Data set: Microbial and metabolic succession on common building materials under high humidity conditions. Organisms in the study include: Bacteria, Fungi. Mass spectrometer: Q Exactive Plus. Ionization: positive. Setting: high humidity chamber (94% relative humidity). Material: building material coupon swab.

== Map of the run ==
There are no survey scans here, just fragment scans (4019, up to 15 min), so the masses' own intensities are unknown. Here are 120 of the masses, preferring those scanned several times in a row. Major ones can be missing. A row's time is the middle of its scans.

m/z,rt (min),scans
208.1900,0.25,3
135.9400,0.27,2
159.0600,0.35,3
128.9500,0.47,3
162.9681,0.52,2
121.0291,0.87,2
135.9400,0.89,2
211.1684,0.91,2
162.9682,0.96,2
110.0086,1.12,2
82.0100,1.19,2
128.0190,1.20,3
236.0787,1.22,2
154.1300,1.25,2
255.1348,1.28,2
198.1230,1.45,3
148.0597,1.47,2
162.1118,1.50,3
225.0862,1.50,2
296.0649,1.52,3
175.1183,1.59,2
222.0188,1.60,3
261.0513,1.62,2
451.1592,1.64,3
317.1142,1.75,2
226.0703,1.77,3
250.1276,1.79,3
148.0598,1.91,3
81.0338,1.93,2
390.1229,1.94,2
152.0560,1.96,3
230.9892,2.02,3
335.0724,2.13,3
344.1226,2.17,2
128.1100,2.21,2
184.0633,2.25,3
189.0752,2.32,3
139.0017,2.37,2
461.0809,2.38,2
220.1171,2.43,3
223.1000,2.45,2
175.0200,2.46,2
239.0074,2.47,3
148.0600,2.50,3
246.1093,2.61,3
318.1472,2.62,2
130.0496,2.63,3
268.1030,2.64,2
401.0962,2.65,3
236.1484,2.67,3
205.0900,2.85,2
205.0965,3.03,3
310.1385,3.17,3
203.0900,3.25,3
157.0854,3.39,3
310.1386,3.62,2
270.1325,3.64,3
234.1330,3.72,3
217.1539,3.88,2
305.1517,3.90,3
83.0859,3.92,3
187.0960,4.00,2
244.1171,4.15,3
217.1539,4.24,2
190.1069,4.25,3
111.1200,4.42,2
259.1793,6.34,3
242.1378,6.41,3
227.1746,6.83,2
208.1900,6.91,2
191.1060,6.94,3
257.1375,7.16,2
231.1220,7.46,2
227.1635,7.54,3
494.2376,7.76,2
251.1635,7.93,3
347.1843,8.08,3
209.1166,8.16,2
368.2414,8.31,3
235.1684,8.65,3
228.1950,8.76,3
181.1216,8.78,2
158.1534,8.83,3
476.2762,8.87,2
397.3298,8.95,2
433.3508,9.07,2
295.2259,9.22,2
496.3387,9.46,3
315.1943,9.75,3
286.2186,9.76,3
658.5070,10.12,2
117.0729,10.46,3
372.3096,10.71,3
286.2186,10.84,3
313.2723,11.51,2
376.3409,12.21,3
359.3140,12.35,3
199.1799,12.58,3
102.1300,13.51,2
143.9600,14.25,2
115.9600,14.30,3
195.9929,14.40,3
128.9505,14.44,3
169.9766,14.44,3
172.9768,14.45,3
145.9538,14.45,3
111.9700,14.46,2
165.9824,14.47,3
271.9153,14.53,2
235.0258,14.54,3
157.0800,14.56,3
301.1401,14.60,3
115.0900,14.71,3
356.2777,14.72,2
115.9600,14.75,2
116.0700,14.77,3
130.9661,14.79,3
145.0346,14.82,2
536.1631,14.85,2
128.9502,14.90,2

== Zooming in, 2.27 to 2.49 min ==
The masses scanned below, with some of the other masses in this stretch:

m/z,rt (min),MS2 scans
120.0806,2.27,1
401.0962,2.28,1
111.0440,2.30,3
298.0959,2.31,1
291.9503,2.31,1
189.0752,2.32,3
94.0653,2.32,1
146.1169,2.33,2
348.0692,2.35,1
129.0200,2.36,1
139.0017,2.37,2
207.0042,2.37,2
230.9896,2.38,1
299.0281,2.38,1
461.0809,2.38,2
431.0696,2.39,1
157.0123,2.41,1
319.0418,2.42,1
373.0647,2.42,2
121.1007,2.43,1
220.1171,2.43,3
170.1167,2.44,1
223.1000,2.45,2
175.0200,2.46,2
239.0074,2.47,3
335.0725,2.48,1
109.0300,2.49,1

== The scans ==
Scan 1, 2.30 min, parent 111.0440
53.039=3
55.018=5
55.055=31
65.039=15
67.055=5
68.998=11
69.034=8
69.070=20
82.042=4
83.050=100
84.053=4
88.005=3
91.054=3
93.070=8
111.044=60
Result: The ion is C6H7O2+. (p = 1.00).
Assigned peaks:
m/z 55.018 C3H3O+ (C3H4O lost)
m/z 55.055 C4H7+ (C2O2 lost)
m/z 65.039 C5H5+ (CH2O2 lost)
m/z 67.055 C5H7+ (CO2 lost)
m/z 68.998 C3HO2+ (C3H6 lost)
m/z 69.034 C4H5O+ (C2H2O lost)
m/z 83.050 C5H7O+ (CO lost)
m/z 111.044 precursor

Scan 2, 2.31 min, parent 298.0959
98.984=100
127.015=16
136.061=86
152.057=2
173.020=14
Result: The ion is C11H16N5O3S+.

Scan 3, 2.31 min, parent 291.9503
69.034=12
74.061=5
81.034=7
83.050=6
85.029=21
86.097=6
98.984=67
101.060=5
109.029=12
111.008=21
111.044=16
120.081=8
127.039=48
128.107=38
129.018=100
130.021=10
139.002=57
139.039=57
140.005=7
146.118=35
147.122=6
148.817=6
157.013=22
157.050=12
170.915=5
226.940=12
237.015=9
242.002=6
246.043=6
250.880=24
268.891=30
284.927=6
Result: Fragments with one fitting formula: 111.008 C5H3O3+, 86.097 C5H12N+, 85.029 C4H5O2+, 83.050 C5H7O+, 81.034 C5H5O+, 69.034 C4H5O+.

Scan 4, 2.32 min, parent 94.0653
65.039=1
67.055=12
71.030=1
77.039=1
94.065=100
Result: Ion formula probably C6H8N+. (p = 0.58).
Assigned peaks:
m/z 65.039 C5H5+ (CH3N lost)
m/z 67.055 C5H7+ (HCN lost)
m/z 77.039 C6H5+ (NH3 lost)
m/z 94.065 precursor

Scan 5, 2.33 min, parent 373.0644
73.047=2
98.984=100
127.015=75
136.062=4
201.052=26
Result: Unassigned.

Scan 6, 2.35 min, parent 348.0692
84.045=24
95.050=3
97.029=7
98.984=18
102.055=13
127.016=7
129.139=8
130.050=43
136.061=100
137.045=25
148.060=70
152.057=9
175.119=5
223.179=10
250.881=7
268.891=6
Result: C10H15N5O7P+; most likely C10H14N5O7P as [M+H]+. No structure assigned. (p = 0.97). Class: Purine nucleotides.
Assigned peaks:
m/z 84.045 C4H6NO+
m/z 97.029 C5H5O2+
m/z 102.055 C4H8NO2+
m/z 130.050 C5H8NO3+
m/z 136.061 C5H6N5+
m/z 137.045 C5H5N4O+
m/z 148.060 C5H10NO4+
m/z 152.057 C5H6N5O+ (C5H9O6P lost)
Possible structures for C10H14N5O7P [M+H]+ (probability):
2'-Adenylic acid, Nc1ncnc2c1ncn2C1OC(CO)C(O)C1OP(=O)(O)O 48%
3'-AMP, Nc1ncnc2c1ncn2C1OC(CO)C(OP(=O)(O)O)C1O 12%
Nc1ncnc2c1ncn2C1OC(CO)C2OP(O)(O)(O)OC21 6%
adenosine 5'-monophosphate, Nc1ncnc2c1ncn2C1OC(COP(=O)(O)O)C(O)C1O 4%
Nc1ncnc2c1ncn2C1OC(CO)C(O)(P(=O)(O)O)C1O 4%
other 26%

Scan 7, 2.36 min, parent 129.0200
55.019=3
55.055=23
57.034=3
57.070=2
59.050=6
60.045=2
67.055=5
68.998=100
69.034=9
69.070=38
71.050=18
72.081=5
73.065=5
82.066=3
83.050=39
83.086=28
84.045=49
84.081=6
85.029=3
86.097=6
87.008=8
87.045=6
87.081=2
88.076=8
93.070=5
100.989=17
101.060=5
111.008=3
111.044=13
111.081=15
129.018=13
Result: The ion is C5H5O4+. Some main peaks are unassigned, so the spectrum may be mixed.

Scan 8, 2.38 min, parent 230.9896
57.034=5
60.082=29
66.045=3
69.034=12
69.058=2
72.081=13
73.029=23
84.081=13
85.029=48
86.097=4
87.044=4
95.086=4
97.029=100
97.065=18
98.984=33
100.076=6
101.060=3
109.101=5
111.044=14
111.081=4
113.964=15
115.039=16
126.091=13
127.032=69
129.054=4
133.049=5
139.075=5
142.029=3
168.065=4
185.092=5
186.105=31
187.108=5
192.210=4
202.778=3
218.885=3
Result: Fragments with one fitting formula: 73.029 C3H5O2+.

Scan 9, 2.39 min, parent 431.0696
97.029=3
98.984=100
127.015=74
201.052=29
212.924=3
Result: Tentative formulas, best first: C21H20O6PS+, score 0.47.

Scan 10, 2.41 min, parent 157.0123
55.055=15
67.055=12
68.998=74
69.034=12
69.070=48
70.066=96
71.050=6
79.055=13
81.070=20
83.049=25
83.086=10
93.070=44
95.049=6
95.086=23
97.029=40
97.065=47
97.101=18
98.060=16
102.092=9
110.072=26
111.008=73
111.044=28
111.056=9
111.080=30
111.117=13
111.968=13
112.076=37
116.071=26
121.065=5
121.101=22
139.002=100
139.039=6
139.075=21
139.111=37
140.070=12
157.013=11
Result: Losses from the precursor: H2O to 139.002, CH2O2 to 111.008. Fragments with one fitting formula: 111.008 C5H3O3+, 97.029 C5H5O2+, 69.034 C4H5O+.

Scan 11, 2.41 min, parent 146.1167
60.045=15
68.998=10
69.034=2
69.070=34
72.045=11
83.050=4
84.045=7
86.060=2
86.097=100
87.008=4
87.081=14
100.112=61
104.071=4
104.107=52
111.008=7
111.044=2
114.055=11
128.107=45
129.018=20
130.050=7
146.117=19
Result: The ion is C7H16NO2+. (p = 1.00).
Assigned peaks:
m/z 60.045 C2H6NO+ (C5H10O lost)
m/z 69.070 C5H9+ (C2H7NO2 lost)
m/z 72.045 C3H6NO+ (C4H10O lost)
m/z 84.045 C4H6NO+
m/z 86.097 C5H12N+ (C2H4O2 lost)
m/z 87.081 C5H11O+ (C2H5NO lost)
m/z 100.112 C6H14N+ (CH2O2 lost)
m/z 104.071 C4H10NO2+ (C3H6 lost)
m/z 104.107 C5H14NO+ (C2H2O lost)
m/z 128.107 C7H14NO+ (H2O lost)
m/z 146.117 precursor

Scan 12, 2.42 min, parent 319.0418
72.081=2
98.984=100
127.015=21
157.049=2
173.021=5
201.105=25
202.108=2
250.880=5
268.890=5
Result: C8H16O11P+; most likely C8H15O11P as [M+H]+. No structure assigned. (p = 0.81).
Assigned peaks:
m/z 98.984 H4O4P+
m/z 127.015 C2H8O4P+ (C6H8O7 lost)
m/z 173.021 C3H10O6P+ (C5H6O5 lost)

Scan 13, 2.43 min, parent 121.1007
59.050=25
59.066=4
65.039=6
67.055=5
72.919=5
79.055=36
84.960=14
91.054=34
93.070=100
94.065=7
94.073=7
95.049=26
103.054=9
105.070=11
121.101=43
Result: The ion is C9H13+. (p = 1.00).
Assigned peaks:
m/z 65.039 C5H5+ (C4H8 lost)
m/z 67.055 C5H7+ (C4H6 lost)
m/z 79.055 C6H7+ (C3H6 lost)
m/z 91.054 C7H7+ (C2H6 lost)
m/z 93.070 C7H9+ (C2H4 lost)
m/z 105.070 C8H9+ (CH4 lost)
m/z 121.101 precursor
Possible structures for C9H14O [M+H-H2O]+ (probability):
2-methylocta-3,5,7-trien-2-ol, C=CC=CC=CC(C)(C)O 3%
nona-3,5,7-trien-2-ol, CC=CC=CC=CC(C)O 3%
2,6-dimethylhept-5-en-3-yn-2-ol, CC(C)=CC#CC(C)(C)O 3%
other 91%

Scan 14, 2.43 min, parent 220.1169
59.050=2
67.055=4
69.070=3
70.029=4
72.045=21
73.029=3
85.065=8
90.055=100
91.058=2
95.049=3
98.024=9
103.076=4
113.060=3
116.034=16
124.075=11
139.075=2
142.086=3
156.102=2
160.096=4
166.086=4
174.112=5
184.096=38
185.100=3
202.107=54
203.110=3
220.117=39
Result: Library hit: pantothenic acid; C9H17NO5; [M+H]+; CC(C)(CO)C(O)C(=O)NCCC(=O)O. Class: Organic oxygen compounds / Organooxygen compounds.
Assigned peaks:
m/z 59.050 C3H7O+ (C6H11NO4 lost)
m/z 67.055 C5H7+ (C4H11NO5 lost)
m/z 69.070 C5H9+ (C4H9NO5 lost)
m/z 70.029 C3H4NO+ (C6H14O4 lost)
m/z 72.045 C3H6NO+ (C6H12O4 lost)
m/z 73.029 C3H5O2+ (C6H13NO3 lost)
m/z 85.065 C5H9O+ (C4H9NO4 lost)
m/z 90.055 C3H8NO2+ (C6H10O3 lost)
m/z 95.049 C6H7O+
m/z 98.024 C4H4NO2+
m/z 103.076 C5H11O2+ (piece *C(O)C(C)(C)CO)
m/z 113.060 C6H9O2+ (C3H9NO3 lost)
m/z 116.034 C4H6NO3+ (piece *C(=O)NCCC(=O)O)
m/z 124.075 C7H10NO+
m/z 142.086 C7H12NO2+ (C2H6O3 lost)
m/z 156.102 C8H14NO2+ (CH2O2 + H2O lost)
m/z 160.096 C7H14NO3+ (piece *CNC(=O)C(O)C(C)(C)CO)
m/z 174.112 C8H16NO3+ (CH2O2 lost)
m/z 184.096 C9H14NO3+ (2 H2O lost)
m/z 202.107 C9H16NO4+ (H2O lost)
m/z 220.117 precursor

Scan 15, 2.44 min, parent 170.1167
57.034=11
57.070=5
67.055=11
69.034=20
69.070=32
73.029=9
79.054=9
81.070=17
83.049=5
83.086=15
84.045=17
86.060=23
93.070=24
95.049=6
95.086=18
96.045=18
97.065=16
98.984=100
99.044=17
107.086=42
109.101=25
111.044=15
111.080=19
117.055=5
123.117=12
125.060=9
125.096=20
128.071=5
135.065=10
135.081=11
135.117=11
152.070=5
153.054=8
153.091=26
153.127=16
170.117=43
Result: The ion is C9H16NO2+. (p = 0.94).
Assigned peaks:
m/z 57.034 C3H5O+ (C6H11NO lost)
m/z 57.070 C4H9+ (C5H7NO2 lost)
m/z 67.055 C5H7+ (C4H9NO2 lost)
m/z 69.034 C4H5O+ (C5H11NO lost)
m/z 69.070 C5H9+ (C4H7NO2 lost)
m/z 73.029 C3H5O2+ (C6H11N lost)
m/z 79.054 C6H7+ (C3H9NO2 lost)
m/z 81.070 C6H9+ (C3H7NO2 lost)
m/z 83.049 C5H7O+ (C4H9NO lost)
m/z 83.086 C6H11+ (C3H5NO2 lost)
m/z 84.045 C4H6NO+ (C5H10O lost)
m/z 86.060 C4H8NO+ (C5H8O lost)
m/z 93.070 C7H9+ (C2H7NO2 lost)
m/z 95.049 C6H7O+ (C3H9NO lost)
m/z 95.086 C7H11+ (C2H5NO2 lost)
m/z 96.045 C5H6NO+ (C4H10O lost)
m/z 97.065 C6H9O+ (C3H7NO lost)
m/z 99.044 C5H7O2+ (C4H9N lost)
m/z 107.086 C8H11+ (CH5NO2 lost)
m/z 109.101 C8H13+ (CH3NO2 lost)
m/z 111.044 C6H7O2+ (C3H9N lost)
m/z 111.080 C7H11O+ (C2H5NO lost)
m/z 125.060 C7H9O2+ (C2H7N lost)
m/z 125.096 C8H13O+ (CH3NO lost)
m/z 128.071 C6H10NO2+ (C3H6 lost)
m/z 135.081 C9H11O+ (H2O + NH3 lost)
m/z 153.091 C9H13O2+ (NH3 lost)
m/z 170.117 precursor

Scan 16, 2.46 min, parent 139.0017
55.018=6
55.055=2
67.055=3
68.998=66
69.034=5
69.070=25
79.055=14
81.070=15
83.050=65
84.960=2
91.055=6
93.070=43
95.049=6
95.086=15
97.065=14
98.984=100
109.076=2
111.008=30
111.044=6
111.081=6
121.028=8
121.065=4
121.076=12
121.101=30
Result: Ion formula probably C6H3O4+. This scan alone may not settle the call. Some main peaks are unassigned, so the spectrum may be mixed.

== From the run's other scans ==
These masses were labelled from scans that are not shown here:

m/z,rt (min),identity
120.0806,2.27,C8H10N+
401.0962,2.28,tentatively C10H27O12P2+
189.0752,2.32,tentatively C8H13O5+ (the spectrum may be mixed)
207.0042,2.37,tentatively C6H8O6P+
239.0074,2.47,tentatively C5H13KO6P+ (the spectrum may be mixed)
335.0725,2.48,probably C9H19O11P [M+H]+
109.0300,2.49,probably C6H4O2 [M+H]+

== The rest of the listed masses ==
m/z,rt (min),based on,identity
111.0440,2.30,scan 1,C6H7O2+
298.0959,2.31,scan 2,probably C11H16N5O3S+
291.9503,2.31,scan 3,unlabelled
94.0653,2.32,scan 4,tentatively C6H8N+
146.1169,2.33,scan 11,C7H16NO2+
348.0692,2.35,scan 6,probably C10H14N5O7P [M+H]+
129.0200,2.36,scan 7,probably C5H5O4+ (the spectrum may be mixed)
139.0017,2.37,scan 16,tentatively C6H3O4+ (the spectrum may be mixed)
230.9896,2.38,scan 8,unlabelled
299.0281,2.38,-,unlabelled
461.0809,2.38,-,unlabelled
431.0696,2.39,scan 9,unlabelled
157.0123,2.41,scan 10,unlabelled
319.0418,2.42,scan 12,probably C8H15O11P [M+H]+
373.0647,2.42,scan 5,unlabelled
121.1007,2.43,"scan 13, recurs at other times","C9H13+ (perhaps background, or a peak's tail)"
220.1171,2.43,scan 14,"putatively pantothenic acid, C9H17NO5 [M+H]+"
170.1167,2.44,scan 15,C9H16NO2+
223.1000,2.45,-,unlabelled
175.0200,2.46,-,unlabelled